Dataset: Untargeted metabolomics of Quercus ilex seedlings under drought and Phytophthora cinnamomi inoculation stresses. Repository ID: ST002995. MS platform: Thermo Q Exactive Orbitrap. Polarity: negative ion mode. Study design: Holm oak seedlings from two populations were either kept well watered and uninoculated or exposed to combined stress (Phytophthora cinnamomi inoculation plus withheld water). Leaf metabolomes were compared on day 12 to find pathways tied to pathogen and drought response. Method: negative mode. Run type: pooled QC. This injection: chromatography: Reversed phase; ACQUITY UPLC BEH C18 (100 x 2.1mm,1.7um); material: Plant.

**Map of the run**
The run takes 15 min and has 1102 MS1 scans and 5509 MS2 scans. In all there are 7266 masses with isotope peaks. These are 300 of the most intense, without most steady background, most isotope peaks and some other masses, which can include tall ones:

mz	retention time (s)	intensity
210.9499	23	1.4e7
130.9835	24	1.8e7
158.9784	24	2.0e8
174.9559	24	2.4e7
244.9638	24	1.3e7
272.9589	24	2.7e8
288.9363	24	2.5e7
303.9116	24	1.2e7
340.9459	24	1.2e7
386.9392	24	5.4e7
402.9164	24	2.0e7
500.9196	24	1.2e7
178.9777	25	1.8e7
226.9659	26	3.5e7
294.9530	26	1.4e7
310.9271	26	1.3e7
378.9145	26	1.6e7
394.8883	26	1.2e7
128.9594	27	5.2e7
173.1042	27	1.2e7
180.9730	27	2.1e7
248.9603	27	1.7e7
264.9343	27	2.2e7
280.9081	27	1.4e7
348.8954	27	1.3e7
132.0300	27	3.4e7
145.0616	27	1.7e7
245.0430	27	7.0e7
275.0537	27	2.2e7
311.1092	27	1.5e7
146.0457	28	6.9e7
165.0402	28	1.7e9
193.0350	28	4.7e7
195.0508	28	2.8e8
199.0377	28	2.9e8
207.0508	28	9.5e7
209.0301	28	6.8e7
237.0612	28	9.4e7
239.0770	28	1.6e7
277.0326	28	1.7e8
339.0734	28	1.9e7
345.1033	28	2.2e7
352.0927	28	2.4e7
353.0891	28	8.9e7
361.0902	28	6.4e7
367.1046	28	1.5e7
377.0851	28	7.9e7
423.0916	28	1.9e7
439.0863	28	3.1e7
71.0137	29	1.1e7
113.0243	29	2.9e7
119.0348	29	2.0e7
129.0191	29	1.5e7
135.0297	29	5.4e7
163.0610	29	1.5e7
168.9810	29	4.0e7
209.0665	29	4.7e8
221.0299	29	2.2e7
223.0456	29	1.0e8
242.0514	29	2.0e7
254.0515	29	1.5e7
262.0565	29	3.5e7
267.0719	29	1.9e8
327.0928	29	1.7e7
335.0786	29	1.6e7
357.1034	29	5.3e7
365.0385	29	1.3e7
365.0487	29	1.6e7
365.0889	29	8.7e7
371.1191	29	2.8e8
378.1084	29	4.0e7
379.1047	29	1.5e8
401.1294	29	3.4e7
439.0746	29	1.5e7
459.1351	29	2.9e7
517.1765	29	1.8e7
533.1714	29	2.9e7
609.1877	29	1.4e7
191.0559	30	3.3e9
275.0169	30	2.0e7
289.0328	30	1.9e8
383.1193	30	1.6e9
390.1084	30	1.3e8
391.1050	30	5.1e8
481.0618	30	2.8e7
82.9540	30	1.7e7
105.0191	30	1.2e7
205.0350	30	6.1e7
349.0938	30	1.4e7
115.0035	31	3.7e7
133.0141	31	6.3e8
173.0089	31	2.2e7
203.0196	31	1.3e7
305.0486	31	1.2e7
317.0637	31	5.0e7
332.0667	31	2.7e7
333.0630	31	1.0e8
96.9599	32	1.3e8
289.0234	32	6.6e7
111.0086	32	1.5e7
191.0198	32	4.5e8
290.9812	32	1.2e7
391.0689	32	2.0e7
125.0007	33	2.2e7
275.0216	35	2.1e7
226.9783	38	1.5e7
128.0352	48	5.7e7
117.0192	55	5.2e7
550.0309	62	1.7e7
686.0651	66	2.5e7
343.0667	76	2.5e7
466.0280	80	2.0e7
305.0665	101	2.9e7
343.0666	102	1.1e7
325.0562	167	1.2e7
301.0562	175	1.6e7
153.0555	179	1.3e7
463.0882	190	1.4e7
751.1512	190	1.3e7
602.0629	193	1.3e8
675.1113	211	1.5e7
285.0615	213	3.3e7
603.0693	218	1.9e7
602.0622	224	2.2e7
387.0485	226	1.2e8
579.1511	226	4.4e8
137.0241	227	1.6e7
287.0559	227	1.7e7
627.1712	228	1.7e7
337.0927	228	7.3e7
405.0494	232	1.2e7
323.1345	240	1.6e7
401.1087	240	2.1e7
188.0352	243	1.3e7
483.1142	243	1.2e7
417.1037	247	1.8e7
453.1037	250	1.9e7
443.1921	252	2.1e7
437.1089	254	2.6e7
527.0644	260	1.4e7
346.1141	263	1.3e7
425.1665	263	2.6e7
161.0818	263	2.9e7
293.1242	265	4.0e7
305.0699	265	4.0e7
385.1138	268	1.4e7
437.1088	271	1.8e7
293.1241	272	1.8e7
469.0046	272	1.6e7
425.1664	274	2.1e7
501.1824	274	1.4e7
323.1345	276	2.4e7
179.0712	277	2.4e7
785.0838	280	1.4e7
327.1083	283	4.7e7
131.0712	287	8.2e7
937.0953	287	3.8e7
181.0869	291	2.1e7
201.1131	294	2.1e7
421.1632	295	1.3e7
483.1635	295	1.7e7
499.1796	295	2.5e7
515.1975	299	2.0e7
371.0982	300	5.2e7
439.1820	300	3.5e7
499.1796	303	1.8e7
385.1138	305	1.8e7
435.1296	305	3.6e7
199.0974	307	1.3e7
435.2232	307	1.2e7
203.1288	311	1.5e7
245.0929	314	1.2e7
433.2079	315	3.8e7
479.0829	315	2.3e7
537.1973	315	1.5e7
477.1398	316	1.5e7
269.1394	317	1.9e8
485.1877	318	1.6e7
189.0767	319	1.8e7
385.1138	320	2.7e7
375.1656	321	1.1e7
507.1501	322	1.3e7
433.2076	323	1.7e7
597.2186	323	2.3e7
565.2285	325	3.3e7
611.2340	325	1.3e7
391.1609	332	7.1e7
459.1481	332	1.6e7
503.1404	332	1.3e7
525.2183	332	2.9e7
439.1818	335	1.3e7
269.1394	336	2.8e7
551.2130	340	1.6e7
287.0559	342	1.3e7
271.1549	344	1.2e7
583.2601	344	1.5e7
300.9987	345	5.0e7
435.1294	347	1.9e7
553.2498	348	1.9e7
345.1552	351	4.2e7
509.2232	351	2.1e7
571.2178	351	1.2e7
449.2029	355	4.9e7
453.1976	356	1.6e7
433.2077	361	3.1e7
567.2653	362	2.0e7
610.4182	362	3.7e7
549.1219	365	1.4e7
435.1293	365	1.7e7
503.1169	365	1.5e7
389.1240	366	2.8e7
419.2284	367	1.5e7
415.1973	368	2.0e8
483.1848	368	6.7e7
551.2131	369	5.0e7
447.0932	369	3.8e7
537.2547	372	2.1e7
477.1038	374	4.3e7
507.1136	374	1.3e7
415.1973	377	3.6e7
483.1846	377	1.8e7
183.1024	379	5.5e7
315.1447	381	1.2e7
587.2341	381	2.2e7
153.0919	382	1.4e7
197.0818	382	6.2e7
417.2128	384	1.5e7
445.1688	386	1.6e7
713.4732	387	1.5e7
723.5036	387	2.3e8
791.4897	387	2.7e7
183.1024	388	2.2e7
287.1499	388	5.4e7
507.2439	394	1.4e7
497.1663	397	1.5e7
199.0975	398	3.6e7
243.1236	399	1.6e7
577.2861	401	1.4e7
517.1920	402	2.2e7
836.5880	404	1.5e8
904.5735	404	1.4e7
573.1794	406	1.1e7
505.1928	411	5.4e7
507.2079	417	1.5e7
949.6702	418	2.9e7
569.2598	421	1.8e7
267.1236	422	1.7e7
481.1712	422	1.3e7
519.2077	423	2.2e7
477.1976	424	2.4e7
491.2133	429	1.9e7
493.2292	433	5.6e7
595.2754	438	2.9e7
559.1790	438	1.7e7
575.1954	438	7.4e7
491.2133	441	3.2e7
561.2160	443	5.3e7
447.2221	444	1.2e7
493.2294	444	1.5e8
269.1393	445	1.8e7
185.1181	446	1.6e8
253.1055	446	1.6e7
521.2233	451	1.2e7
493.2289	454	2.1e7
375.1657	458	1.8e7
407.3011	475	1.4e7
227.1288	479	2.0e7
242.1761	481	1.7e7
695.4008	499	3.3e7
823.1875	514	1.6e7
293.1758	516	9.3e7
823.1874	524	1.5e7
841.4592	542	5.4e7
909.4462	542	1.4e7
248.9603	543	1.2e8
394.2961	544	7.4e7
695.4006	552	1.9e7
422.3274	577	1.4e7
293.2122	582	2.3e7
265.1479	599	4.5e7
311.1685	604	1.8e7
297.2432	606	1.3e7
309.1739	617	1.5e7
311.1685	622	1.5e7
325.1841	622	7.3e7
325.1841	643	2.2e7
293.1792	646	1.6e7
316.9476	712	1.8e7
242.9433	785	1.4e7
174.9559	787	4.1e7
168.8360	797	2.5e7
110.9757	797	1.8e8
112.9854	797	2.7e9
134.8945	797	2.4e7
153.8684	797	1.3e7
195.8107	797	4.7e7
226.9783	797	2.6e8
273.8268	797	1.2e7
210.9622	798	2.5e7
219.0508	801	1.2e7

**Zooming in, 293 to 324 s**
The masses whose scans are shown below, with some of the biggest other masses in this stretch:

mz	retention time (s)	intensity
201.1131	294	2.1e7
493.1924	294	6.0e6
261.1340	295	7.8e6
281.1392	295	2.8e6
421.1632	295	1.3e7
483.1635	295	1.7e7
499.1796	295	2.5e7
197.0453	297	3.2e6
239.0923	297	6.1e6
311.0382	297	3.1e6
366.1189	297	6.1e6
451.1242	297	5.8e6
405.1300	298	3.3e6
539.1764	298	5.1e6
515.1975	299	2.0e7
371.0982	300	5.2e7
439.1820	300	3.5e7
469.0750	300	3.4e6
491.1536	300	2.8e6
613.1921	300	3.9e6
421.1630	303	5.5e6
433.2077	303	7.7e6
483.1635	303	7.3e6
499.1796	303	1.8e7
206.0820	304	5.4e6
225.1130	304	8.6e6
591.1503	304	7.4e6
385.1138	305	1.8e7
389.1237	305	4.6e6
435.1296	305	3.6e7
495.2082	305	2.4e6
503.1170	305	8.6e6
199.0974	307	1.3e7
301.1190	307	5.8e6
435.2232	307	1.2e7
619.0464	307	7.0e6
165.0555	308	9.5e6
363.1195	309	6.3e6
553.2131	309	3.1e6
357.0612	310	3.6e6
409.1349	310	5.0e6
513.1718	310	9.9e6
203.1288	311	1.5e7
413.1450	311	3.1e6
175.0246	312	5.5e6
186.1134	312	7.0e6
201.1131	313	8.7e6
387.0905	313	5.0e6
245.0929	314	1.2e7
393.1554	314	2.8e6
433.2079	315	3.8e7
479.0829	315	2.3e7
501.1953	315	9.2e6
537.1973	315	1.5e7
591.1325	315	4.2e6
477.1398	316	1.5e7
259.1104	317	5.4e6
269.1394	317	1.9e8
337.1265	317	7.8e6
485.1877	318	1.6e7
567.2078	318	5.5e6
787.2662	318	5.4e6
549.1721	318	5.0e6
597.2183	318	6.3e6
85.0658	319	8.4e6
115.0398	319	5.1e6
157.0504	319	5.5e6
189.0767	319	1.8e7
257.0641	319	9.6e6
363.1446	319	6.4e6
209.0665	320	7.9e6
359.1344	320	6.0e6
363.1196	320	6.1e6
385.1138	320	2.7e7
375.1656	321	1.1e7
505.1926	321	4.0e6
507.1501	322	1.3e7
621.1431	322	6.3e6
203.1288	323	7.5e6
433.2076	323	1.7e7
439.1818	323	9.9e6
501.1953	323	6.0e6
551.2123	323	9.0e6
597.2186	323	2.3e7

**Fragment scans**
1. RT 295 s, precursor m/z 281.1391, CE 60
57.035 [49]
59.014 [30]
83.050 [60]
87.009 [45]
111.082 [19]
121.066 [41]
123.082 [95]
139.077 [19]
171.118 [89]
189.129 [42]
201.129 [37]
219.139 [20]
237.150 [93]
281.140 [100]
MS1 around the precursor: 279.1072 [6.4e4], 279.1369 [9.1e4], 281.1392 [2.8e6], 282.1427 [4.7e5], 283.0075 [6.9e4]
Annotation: Ion C15H21O5-, likely [M-H]- of C15H22O5; structure open. Class: Prenol lipids.
Ranked candidates for C15H22O5 [M-H]-: CC(C=CC1(O)C2(C)COC1(C)CC(O)C2)=CC(=O)O (0.43); CC(C=CC1CC2(CO2)CC(CC(=O)O)O1)=CCCO (0.09); not listed (0.48)
Assigned peaks: 57.035 = C3H5O-; 59.014 = C2H3O2-; 83.050 = C5H7O-; 87.009 = C3H3O3-; 111.082 = C7H11O-; 121.066 = C8H9O-; 123.082 = C8H11O-; 139.077 = C8H11O2-; 171.118 = C13H15-; 189.129 = C13H17O- (loss of C2H4O4); 201.129 = C14H17O- (loss of CH4O4); 219.139 = C14H19O2- (loss of CH2O3); 237.150 = C14H21O3- (loss of CO2); 281.140 = precursor

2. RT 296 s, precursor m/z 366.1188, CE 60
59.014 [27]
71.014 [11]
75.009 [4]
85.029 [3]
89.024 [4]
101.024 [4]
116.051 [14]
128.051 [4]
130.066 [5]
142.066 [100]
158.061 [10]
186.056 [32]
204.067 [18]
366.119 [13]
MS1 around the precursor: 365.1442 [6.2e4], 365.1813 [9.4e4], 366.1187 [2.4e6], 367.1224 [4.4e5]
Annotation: Ion C17H20NO8-, likely [M-H]- of C17H21NO8; structure open. Class: Indoles and derivatives.
Ranked candidates for C17H21NO8 [M-H]-: O=C(O)C(Cc1c[nH]c2ccccc12)OC1OC(CO)C(O)C(O)C1O (in silico) (0.22); O=C(OC1OC(CO)C(O)C(O)C1O)C(O)Cc1cc2ccccc2[nH]1 (0.05); not listed (0.73)
Assigned peaks: 59.014 = C2H3O2-; 71.014 = C3H3O2-; 89.024 = C3H5O3-; 116.051 = C8H6N-; 130.066 = C9H8N-; 142.066 = C10H8N-; 158.061 = C10H8NO-; 186.056 = C11H8NO2-; 204.067 = C11H10NO3-; 366.119 = precursor

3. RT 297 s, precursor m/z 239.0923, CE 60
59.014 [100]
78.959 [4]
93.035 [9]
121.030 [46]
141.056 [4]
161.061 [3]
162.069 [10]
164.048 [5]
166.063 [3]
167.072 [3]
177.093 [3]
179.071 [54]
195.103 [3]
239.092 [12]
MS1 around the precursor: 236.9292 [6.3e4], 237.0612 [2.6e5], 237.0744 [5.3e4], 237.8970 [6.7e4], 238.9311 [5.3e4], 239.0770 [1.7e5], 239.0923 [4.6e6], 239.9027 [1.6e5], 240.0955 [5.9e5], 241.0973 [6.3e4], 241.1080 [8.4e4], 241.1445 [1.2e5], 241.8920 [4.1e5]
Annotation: Composition C12H15O5-; not identified further.
Assigned peaks: 59.014 = C2H3O2-; 93.035 = C6H5O-; 121.030 = C7H5O2-; 179.071 = C10H11O3- (loss of C2H4O2); 239.092 = precursor

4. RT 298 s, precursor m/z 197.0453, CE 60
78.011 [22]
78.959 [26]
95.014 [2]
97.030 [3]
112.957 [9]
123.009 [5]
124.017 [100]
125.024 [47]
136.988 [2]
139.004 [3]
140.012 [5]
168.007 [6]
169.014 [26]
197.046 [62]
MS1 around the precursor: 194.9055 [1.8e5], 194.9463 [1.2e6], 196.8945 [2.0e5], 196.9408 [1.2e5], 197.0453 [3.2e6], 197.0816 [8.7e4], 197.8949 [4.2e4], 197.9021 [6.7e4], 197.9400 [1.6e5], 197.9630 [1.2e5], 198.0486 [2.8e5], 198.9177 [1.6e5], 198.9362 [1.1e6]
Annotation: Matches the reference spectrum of Ethyl gallate. Formula C9H10O5, ion [M-H]-, structure CCOC(=O)c1cc(O)c(O)c(O)c1. Isomers are not excluded. Class: Benzenoids > Benzene and substituted derivatives.
Assigned peaks: 95.014 = C5H3O2-; 97.030 = C5H5O2-; 124.017 = C6H4O3-•; 125.024 = C6H5O3- (piece *c1cc(O)c(O)c(O)c1); 169.014 = C7H5O5- gallate; 197.046 = precursor

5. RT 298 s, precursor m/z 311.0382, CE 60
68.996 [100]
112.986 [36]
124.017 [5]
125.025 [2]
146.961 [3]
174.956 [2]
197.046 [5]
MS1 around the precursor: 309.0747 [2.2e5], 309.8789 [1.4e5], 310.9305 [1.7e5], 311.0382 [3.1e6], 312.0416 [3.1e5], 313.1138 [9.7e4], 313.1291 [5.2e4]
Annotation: Elutes with scan 4, and together they fit one molecule, C9H10O5, as [M-H]- there and [M+CF3COO]- here. Ethyl gallate, CCOC(=O)c1cc(O)c(O)c(O)c1; C9H10O5, [M+CF3COO]-. No standard was run. Class: Benzene and substituted derivatives. Another ion of the same compound would help confirm this.
Assigned peaks: 68.996 = CF3-; 112.986 = C2F3O2-; 197.046 = C9H9O5-

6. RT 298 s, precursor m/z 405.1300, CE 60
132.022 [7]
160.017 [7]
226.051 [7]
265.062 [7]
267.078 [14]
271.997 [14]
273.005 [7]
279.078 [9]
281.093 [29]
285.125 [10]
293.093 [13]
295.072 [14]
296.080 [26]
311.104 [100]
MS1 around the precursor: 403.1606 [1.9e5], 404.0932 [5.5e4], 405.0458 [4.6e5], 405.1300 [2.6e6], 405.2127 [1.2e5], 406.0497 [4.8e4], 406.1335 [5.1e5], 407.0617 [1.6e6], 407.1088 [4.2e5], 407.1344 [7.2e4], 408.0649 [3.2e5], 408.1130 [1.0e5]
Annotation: Best formula C19H22N2O8 as [M-H]-; not identified further.
Assigned peaks: 226.051 = C13H8NO3-; 267.078 = C15H11N2O3-; 279.078 = C16H11N2O3-; 281.093 = C16H13N2O3-; 285.125 = C16H17N2O3-; 293.093 = C17H13N2O3-; 295.072 = C16H11N2O4-; 296.080 = C16H12N2O4-•; 311.104 = C17H15N2O4- (loss of C2H6O4)

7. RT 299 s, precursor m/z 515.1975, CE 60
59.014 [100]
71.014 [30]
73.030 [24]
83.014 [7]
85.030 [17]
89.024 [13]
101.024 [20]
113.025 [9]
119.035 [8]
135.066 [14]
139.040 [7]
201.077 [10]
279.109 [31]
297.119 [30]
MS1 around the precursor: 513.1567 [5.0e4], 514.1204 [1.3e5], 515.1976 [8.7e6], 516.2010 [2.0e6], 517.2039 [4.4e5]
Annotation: Composition C20H35O15-; not identified further.
Assigned peaks: 59.014 = C2H3O2-; 71.014 = C3H3O2-; 73.030 = C3H5O2-; 83.014 = C4H3O2-; 85.030 = C4H5O2-; 89.024 = C3H5O3-; 101.024 = C4H5O3-; 113.025 = C5H5O3-; 119.035 = C4H7O4-; 135.066 = C5H11O4-; 139.040 = C7H7O3-; 201.077 = C9H13O5-; 279.109 = C11H19O8-; 297.119 = C11H21O9-

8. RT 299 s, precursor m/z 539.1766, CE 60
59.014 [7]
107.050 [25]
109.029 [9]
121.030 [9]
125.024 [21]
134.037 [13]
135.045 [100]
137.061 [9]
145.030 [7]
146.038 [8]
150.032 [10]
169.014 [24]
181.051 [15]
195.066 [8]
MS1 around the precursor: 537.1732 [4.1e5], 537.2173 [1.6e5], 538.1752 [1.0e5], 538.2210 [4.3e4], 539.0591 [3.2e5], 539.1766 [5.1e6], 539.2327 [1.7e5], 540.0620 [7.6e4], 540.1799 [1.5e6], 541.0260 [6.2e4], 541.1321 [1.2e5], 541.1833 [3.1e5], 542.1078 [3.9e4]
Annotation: Ion C25H31O13-, likely [M-H]- of C25H32O13; structure open.
Assigned peaks: 59.014 = C2H3O2-; 107.050 = C7H7O-; 109.029 = C6H5O2-; 121.030 = C7H5O2-; 125.024 = C6H5O3-; 134.037 = C8H6O2-•; 135.045 = C8H7O2-; 137.061 = C8H9O2-; 145.030 = C9H5O2-; 150.032 = C8H6O3-•; 169.014 = C7H5O5-; 181.051 = C9H9O4-; 195.066 = C10H11O4-

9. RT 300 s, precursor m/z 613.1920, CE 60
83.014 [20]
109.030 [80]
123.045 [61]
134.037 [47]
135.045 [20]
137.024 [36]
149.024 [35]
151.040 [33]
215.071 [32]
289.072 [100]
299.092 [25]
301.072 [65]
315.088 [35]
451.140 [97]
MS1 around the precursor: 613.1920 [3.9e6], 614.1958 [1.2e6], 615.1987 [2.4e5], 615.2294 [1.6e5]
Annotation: Ion C31H33O13-, likely [M-H]- of C31H34O13; structure open.
Assigned peaks: 83.014 = C4H3O2-; 109.030 = C6H5O2-; 123.045 = C7H7O2-; 134.037 = C8H6O2-•; 135.045 = C8H7O2-; 137.024 = C7H5O3-; 149.024 = C8H5O3-; 151.040 = C8H7O3-; 215.071 = C13H11O3-; 289.072 = C15H13O6-; 299.092 = C17H15O5-; 301.072 = C16H13O6-; 315.088 = C17H15O6-; 451.140 = C25H23O8-

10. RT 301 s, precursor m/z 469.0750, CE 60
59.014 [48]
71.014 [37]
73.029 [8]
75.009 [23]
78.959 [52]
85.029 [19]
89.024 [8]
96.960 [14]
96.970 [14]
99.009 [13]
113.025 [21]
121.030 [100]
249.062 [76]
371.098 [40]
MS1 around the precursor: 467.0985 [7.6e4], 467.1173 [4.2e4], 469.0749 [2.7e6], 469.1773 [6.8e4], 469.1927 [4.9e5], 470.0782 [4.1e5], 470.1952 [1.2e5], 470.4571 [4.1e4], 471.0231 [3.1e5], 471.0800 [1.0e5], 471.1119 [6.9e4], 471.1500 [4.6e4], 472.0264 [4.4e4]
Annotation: C16H22O14P- fits the precursor's mass; [M-H]- of C16H23O14P. Structure not assigned.
Assigned peaks: 59.014 = C2H3O2-; 71.014 = C3H3O2-; 73.029 = C3H5O2-; 75.009 = C2H3O3-; 78.959 = O3P-; 85.029 = C4H5O2-; 89.024 = C3H5O3-; 96.970 = H2O4P-; 99.009 = C4H3O3-; 113.025 = C5H5O3-; 121.030 = C7H5O2-; 249.062 = C9H13O8-; 371.098 = C16H19O10- (loss of H3PO4)

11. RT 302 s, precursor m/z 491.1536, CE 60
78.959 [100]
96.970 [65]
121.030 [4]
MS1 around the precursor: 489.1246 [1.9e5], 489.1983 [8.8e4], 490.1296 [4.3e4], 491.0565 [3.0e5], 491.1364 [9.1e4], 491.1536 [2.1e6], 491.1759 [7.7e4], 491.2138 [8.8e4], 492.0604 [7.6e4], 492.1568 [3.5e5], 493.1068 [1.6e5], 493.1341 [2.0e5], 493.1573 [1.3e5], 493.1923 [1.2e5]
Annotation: Tentative formulas, best first: C17H32O14P- 0.85. Under C17H32O14P-: peaks explained: 121.030 C7H5O2-, 96.970 H2O4P-, 78.959 O3P-.

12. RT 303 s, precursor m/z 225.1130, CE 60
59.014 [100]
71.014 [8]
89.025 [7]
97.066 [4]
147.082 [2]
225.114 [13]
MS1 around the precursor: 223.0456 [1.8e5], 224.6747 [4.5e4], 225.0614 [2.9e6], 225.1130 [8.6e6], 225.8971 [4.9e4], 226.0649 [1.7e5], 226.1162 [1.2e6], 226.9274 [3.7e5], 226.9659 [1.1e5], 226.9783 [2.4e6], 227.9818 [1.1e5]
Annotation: Ion C12H17O4-, likely [M-H]- of C12H18O4; structure open.
Ranked candidates for C12H18O4 [M-H]-: 12-hydroxyjasmonic acid, O=C(O)CC1CCC(=O)C1CC=CCCO (0.42); 4'-hydroxyjasmonic acid, CC(O)C=CCC1C(=O)CCC1CC(=O)O (0.06); not listed (0.52)
Assigned peaks: 59.014 = C2H3O2-; 71.014 = C3H3O2-; 89.025 = C3H5O3-; 97.066 = C6H9O-; 225.114 = precursor

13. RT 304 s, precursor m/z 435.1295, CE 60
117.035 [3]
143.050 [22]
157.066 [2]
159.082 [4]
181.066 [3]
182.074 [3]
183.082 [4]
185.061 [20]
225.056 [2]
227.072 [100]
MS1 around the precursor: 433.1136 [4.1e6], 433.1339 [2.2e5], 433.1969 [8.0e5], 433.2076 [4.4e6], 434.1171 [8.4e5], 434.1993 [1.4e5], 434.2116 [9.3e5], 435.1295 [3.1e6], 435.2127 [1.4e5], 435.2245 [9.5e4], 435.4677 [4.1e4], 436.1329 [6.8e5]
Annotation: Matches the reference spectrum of Piceid. Formula C20H22O8, ion [M+HCOO]-, structure OC1C(CO)OC(Oc2cc(O)cc(C=Cc3ccc(O)cc3)c2)C(O)C1O. Isomers are not excluded. (Phenylpropanoids and polyketides > Stilbenes).
Assigned peaks: 143.050 = C10H7O-; 157.066 = C11H9O-; 159.082 = C11H11O-; 181.066 = C13H9O-; 183.082 = C13H11O-; 185.061 = C12H9O2-; 225.056 = C14H9O3-; 227.072 = C14H11O3-

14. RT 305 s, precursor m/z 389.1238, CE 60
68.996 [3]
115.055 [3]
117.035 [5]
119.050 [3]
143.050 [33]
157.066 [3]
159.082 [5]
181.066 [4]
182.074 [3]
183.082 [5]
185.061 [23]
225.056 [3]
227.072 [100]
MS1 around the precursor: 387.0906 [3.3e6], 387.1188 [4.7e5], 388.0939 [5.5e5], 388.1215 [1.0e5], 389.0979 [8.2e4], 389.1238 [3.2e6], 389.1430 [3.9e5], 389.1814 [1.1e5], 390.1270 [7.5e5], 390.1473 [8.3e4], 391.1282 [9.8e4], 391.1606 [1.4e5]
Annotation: Comes out with scan 13, and the two masses fit one molecule, C20H22O8, as [M+HCOO]- there and [M-H]- here. [M-H]-, C20H22O8, OCC1OC(Oc2cc(O)cc(C=Cc3ccc(O)cc3)c2)C(O)C(O)C1O, Piceid [level 2] Isomers are not excluded. Belongs to Stilbenes.
Assigned peaks: 119.050 = C8H7O-; 143.050 = C10H7O-; 157.066 = C11H9O-; 159.082 = C11H11O-; 181.066 = C13H9O-; 183.082 = C13H11O-; 185.061 = C12H9O2-; 225.056 = C14H9O3-; 227.072 = C14H11O3-

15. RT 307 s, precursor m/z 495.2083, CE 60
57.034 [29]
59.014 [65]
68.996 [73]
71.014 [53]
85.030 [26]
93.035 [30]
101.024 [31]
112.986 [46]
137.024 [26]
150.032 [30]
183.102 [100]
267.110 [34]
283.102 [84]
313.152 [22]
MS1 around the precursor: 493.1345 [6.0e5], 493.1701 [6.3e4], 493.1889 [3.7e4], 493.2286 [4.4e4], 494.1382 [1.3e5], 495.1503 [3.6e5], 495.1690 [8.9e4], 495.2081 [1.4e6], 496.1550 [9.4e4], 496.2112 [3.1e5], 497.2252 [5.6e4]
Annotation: Composition C21H35O13-; not identified further.
Assigned peaks: 57.034 = C3H5O-; 59.014 = C2H3O2-; 71.014 = C3H3O2-; 85.030 = C4H5O2-; 93.035 = C6H5O-; 101.024 = C4H5O3-; 137.024 = C7H5O3-; 150.032 = C8H6O3-•; 183.102 = C10H15O3-

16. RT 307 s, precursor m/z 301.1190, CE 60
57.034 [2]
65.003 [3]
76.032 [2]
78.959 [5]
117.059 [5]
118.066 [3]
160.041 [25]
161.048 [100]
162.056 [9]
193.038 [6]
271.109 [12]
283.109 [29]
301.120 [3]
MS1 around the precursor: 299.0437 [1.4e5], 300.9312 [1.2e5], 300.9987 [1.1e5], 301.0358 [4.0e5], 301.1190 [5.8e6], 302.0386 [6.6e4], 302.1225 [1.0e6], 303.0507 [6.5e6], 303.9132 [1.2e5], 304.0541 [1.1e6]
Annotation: Ion formula probably C16H17N2O4-.
Ranked candidates for C16H18N2O4 [M-H]-: Cc1ncc(CO)c(C2NCCc3cc(O)c(O)cc32)c1O (0.15); not listed (0.85)
Assigned peaks: 160.041 = C9H6NO2-; 161.048 = C9H7NO2-•; 162.056 = C9H8NO2-; 271.109 = C15H15N2O3- (loss of CH2O); 283.109 = C16H15N2O3- (loss of H2O); 301.120 = precursor

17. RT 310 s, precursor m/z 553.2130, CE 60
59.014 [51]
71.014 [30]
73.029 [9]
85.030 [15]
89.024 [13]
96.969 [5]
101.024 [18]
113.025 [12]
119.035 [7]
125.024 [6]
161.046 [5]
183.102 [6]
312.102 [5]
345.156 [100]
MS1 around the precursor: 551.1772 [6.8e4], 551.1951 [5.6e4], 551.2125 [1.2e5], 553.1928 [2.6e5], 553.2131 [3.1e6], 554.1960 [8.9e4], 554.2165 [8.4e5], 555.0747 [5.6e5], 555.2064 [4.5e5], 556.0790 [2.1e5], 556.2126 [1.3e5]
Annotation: Composition C23H37O15-; not identified further.
Assigned peaks: 59.014 = C2H3O2-; 71.014 = C3H3O2-; 73.029 = C3H5O2-; 85.030 = C4H5O2-; 89.024 = C3H5O3-; 101.024 = C4H5O3-; 113.025 = C5H5O3-; 119.035 = C4H7O4-; 125.024 = C6H5O3-; 161.046 = C6H9O5-; 183.102 = C10H15O3-; 345.156 = C16H25O8-

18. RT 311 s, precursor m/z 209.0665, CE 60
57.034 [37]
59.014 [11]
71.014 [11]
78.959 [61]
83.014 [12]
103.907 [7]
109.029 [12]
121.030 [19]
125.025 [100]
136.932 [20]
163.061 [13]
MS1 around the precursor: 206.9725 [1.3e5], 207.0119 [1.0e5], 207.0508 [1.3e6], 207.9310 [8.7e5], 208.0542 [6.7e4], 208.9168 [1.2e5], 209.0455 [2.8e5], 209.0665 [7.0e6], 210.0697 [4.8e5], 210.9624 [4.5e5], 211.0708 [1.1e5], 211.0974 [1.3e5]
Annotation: Composition C7H13O7-; not identified further. Class: Organooxygen compounds.
Assigned peaks: 57.034 = C3H5O-; 59.014 = C2H3O2-; 71.014 = C3H3O2-; 83.014 = C4H3O2-; 109.029 = C6H5O2-; 125.025 = C6H5O3-; 163.061 = C6H11O5- (loss of CH2O2)

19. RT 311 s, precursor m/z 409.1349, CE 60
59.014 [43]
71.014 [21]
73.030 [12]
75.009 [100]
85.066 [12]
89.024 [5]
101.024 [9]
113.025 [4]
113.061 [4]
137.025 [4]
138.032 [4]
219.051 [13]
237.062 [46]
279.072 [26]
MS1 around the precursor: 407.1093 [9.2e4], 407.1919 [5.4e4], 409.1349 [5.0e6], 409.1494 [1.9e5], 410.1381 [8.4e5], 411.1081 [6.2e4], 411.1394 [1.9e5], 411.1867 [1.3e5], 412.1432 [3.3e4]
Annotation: Composition C16H25O12-; not identified further.
Assigned peaks: 59.014 = C2H3O2-; 71.014 = C3H3O2-; 73.030 = C3H5O2-; 75.009 = C2H3O3-; 85.066 = C5H9O-; 89.024 = C3H5O3-; 101.024 = C4H5O3-; 137.025 = C7H5O3-; 219.051 = C8H11O7-; 237.062 = C8H13O8-; 279.072 = C10H15O9-

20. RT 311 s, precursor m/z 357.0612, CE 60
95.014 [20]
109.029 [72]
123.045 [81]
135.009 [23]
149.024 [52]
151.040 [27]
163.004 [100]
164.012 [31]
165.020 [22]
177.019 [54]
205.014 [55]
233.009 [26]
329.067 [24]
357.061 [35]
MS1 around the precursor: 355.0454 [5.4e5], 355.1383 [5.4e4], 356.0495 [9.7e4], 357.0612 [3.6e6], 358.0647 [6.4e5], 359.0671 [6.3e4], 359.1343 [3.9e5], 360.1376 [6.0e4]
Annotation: Composition C18H13O8-; not identified further. Class: Flavonoids.
Assigned peaks: 95.014 = C5H3O2-; 109.029 = C6H5O2-; 123.045 = C7H7O2-; 149.024 = C8H5O3-; 151.040 = C8H7O3-; 165.020 = C8H5O4-; 177.019 = C9H5O4-; 329.067 = C17H13O7- (loss of CO); 357.061 = precursor

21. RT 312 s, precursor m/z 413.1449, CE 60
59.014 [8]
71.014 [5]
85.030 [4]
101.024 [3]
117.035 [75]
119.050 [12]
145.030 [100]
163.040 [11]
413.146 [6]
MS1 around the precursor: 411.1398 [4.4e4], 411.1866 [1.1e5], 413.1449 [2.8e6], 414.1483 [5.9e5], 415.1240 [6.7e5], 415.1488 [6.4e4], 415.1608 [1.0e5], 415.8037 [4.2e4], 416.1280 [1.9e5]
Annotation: Ion C19H25O10-, likely [M-H]- of C19H26O10; structure open.
Assigned peaks: 59.014 = C2H3O2-; 71.014 = C3H3O2-; 117.035 = C8H5O-; 119.050 = C8H7O-; 145.030 = C9H5O2-; 163.040 = C9H7O3-; 413.146 = precursor

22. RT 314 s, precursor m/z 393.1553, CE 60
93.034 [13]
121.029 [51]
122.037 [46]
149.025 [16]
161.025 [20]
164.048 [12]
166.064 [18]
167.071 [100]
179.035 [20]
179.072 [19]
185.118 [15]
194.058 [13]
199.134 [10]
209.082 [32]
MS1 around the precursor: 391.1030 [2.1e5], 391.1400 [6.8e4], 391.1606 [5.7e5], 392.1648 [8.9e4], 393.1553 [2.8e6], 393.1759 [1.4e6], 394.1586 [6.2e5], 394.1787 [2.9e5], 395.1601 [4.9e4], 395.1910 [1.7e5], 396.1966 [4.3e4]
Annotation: Composition C20H25O8-; not identified further.
Assigned peaks: 93.034 = C6H5O-; 121.029 = C7H5O2-; 122.037 = C7H6O2-•; 149.025 = C8H5O3-; 161.025 = C9H5O3-; 164.048 = C9H8O3-•; 166.064 = C9H10O3-•; 167.071 = C9H11O3-; 179.035 = C9H7O4-; 179.072 = C10H11O3-; 185.118 = C10H17O3-; 194.058 = C10H10O4-•; 199.134 = C11H19O3-; 209.082 = C11H13O4-

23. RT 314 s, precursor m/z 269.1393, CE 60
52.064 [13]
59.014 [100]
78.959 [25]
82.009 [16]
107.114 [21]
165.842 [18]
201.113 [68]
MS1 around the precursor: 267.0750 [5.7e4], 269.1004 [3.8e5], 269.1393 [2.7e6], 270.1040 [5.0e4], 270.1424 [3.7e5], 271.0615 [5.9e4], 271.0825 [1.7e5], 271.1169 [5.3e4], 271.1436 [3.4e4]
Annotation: Ion formula probably C14H21O5-.
Assigned peaks: 59.014 = C2H3O2-; 201.113 = C10H17O4- (loss of C4H4O)

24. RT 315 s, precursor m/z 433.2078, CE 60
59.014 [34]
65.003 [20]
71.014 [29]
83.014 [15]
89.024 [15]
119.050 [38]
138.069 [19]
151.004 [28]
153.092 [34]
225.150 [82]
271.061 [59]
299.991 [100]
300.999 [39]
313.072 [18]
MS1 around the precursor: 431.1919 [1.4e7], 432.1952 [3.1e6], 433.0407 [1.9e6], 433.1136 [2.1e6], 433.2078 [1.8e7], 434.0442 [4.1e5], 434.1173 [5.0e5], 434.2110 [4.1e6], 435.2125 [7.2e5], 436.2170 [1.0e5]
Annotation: Ion C20H33O10-, likely [M+HCOO]- of C19H32O8; structure open.
Assigned peaks: 59.014 = C2H3O2-; 65.003 = C4HO-; 71.014 = C3H3O2-; 83.014 = C4H3O2-; 89.024 = C3H5O3-; 119.050 = C8H7O-; 138.069 = C8H10O2-•; 153.092 = C9H13O2-; 225.150 = C13H21O3-

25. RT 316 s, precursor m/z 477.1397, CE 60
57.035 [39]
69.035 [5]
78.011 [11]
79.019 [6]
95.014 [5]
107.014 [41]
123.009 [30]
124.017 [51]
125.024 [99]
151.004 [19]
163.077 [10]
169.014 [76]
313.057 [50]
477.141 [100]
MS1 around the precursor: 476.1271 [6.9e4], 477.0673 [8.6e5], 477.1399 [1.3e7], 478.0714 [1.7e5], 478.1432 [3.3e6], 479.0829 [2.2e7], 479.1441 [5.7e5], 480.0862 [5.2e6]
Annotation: Composition C23H25O11-; not identified further.
Assigned peaks: 57.035 = C3H5O-; 69.035 = C4H5O-; 79.019 = C5H3O-; 95.014 = C5H3O2-; 124.017 = C6H4O3-•; 125.024 = C6H5O3-; 163.077 = C10H11O2-; 169.014 = C7H5O5-; 313.057 = C13H13O9-; 477.141 = precursor

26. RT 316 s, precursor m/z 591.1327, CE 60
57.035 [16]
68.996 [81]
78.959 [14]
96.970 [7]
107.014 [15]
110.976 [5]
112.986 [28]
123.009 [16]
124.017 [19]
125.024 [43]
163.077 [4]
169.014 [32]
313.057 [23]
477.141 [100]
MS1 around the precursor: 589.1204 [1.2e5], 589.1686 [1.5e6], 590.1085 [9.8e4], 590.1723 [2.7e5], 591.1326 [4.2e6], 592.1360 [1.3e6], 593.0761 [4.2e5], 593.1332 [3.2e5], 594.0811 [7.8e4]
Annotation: Composition C25H26F3O13-; not identified further. Another ion of the same compound would help confirm this.
Assigned peaks: 57.035 = C3H5O-; 68.996 = CF3-; 112.986 = C2F3O2-; 124.017 = C6H4O3-•; 125.024 = C6H5O3-; 169.014 = C7H5O5-

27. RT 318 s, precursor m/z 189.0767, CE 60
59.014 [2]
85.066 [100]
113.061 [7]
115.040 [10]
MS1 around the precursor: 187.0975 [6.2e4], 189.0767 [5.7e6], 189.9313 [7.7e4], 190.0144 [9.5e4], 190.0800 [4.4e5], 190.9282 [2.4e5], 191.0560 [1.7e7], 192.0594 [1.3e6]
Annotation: Ion C8H13O5-, likely [M-H]- of C8H14O5; structure open.
Ranked candidates for C8H14O5 [M-H]-: 3-hydroxy-3-methoxycarbonyl-4-methylpentanoic acid, COC(=O)C(O)(CC(=O)O)C(C)C (0.26); COC(=O)CC(O)(C(=O)O)C(C)C (in silico) (0.04); CCCC(O)(CC(=O)O)C(=O)OC (in silico) (0.03); not listed (0.67)
Assigned peaks: 85.066 = C5H9O-; 113.061 = C6H9O2- (loss of C2H4O3); 115.040 = C5H7O3- (loss of C3H6O2)

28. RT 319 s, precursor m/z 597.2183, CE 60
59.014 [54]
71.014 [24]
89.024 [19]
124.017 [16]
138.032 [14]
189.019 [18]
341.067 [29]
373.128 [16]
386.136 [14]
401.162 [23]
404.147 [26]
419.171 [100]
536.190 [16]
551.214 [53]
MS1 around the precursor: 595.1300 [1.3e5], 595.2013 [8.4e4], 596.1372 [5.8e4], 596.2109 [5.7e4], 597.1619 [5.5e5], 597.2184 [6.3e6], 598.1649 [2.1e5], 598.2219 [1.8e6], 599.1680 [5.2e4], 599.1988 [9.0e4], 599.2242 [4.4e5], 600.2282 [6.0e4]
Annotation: Composition C28H37O14-; not identified further. Class: Lignan glycosides.
Assigned peaks: 59.014 = C2H3O2-; 71.014 = C3H3O2-; 89.024 = C3H5O3-; 124.017 = C6H4O3-•; 138.032 = C7H6O3-•; 373.128 = C20H21O7-; 401.162 = C22H25O7-; 419.171 = C22H27O8-; 536.190 = C26H32O12-•; 551.214 = C27H35O12- (loss of CH2O2)

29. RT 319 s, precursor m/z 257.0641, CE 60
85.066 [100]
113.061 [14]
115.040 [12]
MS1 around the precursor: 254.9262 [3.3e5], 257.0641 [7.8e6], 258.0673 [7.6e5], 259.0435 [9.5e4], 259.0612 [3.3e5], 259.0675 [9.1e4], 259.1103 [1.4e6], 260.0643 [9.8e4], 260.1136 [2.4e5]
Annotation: Appears at about the same time as scan 27, and the two masses fit one molecule, C8H14O5, as [M-H]- there and [M-H+HCOONa]- here. So this ion is probably C9H14NaO7-.
Assigned peaks: 85.066 = C5H9O-; 113.061 = C6H9O2-; 115.040 = C5H7O3-

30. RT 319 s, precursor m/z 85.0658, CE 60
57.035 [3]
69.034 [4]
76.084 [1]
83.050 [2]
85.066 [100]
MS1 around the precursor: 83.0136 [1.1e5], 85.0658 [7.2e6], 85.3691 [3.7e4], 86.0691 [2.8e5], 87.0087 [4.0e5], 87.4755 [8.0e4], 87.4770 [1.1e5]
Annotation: Comes out with scan 27, whose fragments include this mass, so it may be a piece formed before the scan. Without that clue: Ion C5H9O-, likely [M-H]- of C5H10O; structure open.
Ranked candidates for C5H10O [M-H]-: PRENOL, CC(C)=CCO (0.12); 2-Methyl-2-buten-1-ol, CC=C(C)CO (0.04); Pentanal, CCCCC=O (0.04); not listed (0.80)
Assigned peaks: 57.035 = C3H5O- (loss of C2H4); 69.034 = C4H5O- (loss of CH4); 85.066 = precursor

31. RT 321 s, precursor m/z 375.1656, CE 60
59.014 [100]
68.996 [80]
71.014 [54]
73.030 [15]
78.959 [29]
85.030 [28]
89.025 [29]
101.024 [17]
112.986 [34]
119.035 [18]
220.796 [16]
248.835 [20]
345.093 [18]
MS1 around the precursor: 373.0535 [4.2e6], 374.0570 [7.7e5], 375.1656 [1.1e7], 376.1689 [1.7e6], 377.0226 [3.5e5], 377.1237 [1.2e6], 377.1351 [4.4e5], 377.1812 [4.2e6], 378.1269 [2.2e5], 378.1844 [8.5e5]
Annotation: Composition C17H27O9-; not identified further.
Ranked candidates: Picrocrocin, CC1=C(C=O)C(C)(C)CC(OC2OC(CO)C(O)C(O)C2O)C1 as [M+HCOO]- (0.17); O=C(O)CC1CCC(O)C1CC=CCOC1OC(CO)C(O)C(O)C1O as [M-H]- (0.03); O=C(O)CCCC(=O)CCC=CCCOC1OC(CO)C(O)C(O)C1O as [M-H]- (0.03); not listed (0.77)
Assigned peaks: 59.014 = C2H3O2-; 71.014 = C3H3O2-; 73.030 = C3H5O2-; 85.030 = C4H5O2-; 89.025 = C3H5O3-; 101.024 = C4H5O3-; 119.035 = C4H7O4-

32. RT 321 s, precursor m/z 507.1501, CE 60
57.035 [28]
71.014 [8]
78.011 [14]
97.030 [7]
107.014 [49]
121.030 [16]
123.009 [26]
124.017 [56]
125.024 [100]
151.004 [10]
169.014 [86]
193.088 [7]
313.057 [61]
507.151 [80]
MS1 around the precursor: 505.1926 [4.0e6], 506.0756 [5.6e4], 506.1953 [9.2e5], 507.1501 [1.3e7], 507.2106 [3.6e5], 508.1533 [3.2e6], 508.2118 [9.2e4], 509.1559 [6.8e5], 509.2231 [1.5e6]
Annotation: Composition C24H27O12-; not identified further. Class: Organooxygen compounds.
Assigned peaks: 57.035 = C3H5O-; 71.014 = C3H3O2-; 97.030 = C5H5O2-; 121.030 = C7H5O2-; 124.017 = C6H4O3-•; 125.024 = C6H5O3-; 169.014 = C7H5O5-; 193.088 = C11H13O3-; 313.057 = C13H13O9-; 507.151 = precursor

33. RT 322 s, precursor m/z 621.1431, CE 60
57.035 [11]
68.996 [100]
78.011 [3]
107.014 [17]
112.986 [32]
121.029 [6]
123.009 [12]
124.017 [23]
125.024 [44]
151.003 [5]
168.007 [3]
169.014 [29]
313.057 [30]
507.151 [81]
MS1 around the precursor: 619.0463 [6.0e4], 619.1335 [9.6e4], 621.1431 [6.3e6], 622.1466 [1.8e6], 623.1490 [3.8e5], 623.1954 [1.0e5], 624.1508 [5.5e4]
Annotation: Ion C26H28F3O14-, likely [M+CF3COO]- of C24H28O12; structure open. Another ion of the same compound would help confirm this.
Assigned peaks: 57.035 = C3H5O-; 68.996 = CF3-; 112.986 = C2F3O2-; 121.029 = C7H5O2-; 124.017 = C6H4O3-•; 125.024 = C6H5O3-; 169.014 = C7H5O5-; 313.057 = C13H13O9-; 507.151 = C24H27O12-

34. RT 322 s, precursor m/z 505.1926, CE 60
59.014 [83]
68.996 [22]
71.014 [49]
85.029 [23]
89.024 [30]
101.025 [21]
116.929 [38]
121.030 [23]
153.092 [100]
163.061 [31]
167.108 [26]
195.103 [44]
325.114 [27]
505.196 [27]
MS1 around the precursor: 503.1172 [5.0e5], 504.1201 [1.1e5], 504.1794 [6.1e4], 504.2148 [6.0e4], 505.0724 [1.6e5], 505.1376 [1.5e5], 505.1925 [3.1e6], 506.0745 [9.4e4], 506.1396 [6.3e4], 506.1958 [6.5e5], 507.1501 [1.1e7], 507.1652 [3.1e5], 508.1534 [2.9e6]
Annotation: Composition C22H33O13-; not identified further.
Assigned peaks: 59.014 = C2H3O2-; 71.014 = C3H3O2-; 85.029 = C4H5O2-; 89.024 = C3H5O3-; 101.025 = C4H5O3-; 121.030 = C7H5O2-; 153.092 = C9H13O2-; 163.061 = C6H11O5-; 167.108 = C10H15O2-; 195.103 = C11H15O3-; 325.114 = C12H21O10-; 505.196 = precursor

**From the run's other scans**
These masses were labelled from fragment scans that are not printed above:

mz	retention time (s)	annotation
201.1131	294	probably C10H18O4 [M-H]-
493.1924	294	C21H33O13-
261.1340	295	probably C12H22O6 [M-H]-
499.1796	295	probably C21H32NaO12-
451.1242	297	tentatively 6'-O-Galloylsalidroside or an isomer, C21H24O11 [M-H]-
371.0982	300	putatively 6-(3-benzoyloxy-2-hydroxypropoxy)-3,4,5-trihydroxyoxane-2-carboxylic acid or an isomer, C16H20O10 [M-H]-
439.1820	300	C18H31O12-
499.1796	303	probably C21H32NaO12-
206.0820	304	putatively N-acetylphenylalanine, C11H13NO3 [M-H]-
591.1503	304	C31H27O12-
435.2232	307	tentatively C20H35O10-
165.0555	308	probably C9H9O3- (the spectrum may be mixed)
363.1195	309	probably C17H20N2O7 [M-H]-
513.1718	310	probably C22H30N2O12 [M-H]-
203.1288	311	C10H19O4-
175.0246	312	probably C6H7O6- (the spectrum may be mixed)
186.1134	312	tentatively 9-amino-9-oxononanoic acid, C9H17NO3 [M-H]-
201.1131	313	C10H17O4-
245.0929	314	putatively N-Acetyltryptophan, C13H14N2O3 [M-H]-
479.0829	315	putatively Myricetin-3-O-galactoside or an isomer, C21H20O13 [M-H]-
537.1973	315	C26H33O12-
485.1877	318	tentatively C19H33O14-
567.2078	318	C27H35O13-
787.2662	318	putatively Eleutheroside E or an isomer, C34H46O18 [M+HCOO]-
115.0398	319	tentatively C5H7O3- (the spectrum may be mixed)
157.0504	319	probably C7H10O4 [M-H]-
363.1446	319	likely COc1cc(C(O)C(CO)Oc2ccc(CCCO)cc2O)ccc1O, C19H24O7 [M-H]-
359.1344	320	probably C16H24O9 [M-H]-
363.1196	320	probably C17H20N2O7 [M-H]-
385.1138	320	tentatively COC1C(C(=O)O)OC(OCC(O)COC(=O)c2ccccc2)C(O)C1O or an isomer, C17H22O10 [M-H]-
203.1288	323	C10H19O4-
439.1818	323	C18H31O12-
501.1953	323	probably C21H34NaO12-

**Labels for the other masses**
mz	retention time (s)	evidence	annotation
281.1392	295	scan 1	probably C15H22O5 [M-H]-
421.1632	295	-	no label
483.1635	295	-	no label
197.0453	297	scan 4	putatively Ethyl gallate, C9H10O5 [M-H]-
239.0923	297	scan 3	C12H15O5-
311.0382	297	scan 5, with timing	probably [M+CF3COO]- of the molecule that gives 197.0453 (putatively Ethyl gallate)
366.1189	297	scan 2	probably C17H21NO8 [M-H]-
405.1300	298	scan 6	probably C19H22N2O8 [M-H]-
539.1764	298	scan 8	probably C25H32O13 [M-H]-
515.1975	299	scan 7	C20H35O15-
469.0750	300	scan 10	probably C16H23O14P [M-H]-
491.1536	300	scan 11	no label
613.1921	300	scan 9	probably C31H34O13 [M-H]-
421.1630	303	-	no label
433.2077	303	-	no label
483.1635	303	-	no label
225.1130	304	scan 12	probably C12H18O4 [M-H]-
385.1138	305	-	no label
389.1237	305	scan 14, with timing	probably [M-H]- of the molecule that gives 435.1296 (putatively Piceid or an isomer)
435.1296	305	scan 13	putatively Piceid or an isomer, C20H22O8 [M+HCOO]-
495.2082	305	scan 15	C21H35O13-
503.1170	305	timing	probably [M+HCOO+HCOONa]- of the molecule that gives 435.1296 (putatively Piceid or an isomer)
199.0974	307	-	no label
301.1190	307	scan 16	tentatively C16H17N2O4-
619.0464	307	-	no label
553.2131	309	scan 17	C23H37O15-
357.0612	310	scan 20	C18H13O8-
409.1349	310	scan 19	C16H25O12-
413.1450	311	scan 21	probably C19H26O10 [M-H]-
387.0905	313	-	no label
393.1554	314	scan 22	C20H25O8-
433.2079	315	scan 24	probably C19H32O8 [M+HCOO]-
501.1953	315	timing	probably [M+HCOO+HCOONa]- of the molecule that gives 433.2079 (C19H32O8)
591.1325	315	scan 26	probably C25H26F3O13-
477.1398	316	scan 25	C23H25O11-
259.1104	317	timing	probably [M+Cl]- of the molecule that gives 269.1394 (tentatively C13H20O3)
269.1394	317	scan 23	tentatively C14H21O5-, which with 259.1104 and 337.1265 fits [M+HCOO]- of C13H20O3
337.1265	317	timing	probably [M+HCOO+HCOONa]- of the molecule that gives 269.1394 (tentatively C13H20O3)
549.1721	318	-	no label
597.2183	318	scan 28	C28H37O14-
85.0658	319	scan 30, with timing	C5H9O-, probably an in-source fragment of the molecule that gives 189.0767 (C8H14O5)
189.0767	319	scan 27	probably C8H14O5 [M-H]-
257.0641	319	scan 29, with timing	probably [M-H+HCOONa]- of the molecule that gives 189.0767 (C8H14O5)
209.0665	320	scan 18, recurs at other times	C7H13O7- (perhaps background, or a peak's tail)
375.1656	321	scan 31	C17H27O9-
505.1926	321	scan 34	C22H33O13-
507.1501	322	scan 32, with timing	probably [M-H]- of the molecule that gives 621.1431 (C24H28O12)
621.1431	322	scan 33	probably C24H28O12 [M+CF3COO]-
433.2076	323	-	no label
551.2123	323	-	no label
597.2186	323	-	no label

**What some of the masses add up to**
- At 297 s, 2 masses probably come from one molecule, putatively Ethyl gallate (C9H10O5): 197.0453 [M-H]- and 311.0382 [M+CF3COO]-.
- At 305 s, 3 masses probably come from one molecule, putatively Piceid or an isomer (C20H22O8): 435.1296 [M+HCOO]-, 389.1237 [M-H]- and 503.1170 [M+HCOO+HCOONa]-.
- At 315 s, 2 masses probably come from one molecule, C19H32O8: 433.2079 [M+HCOO]- and 501.1953 [M+HCOO+HCOONa]-.
- At 317 s, 3 masses probably come from one molecule, C13H20O3: 269.1394 [M+HCOO]-, 259.1104 [M+Cl]- and 337.1265 [M+HCOO+HCOONa]-.
- At 319 s, 3 masses probably come from one molecule, C8H14O5: 189.0767 [M-H]-, 257.0641 [M-H+HCOONa]- and 85.0658 fragment.
- At 322 s, 2 masses probably come from one molecule, C24H28O12: 621.1431 [M+CF3COO]- and 507.1501 [M-H]-.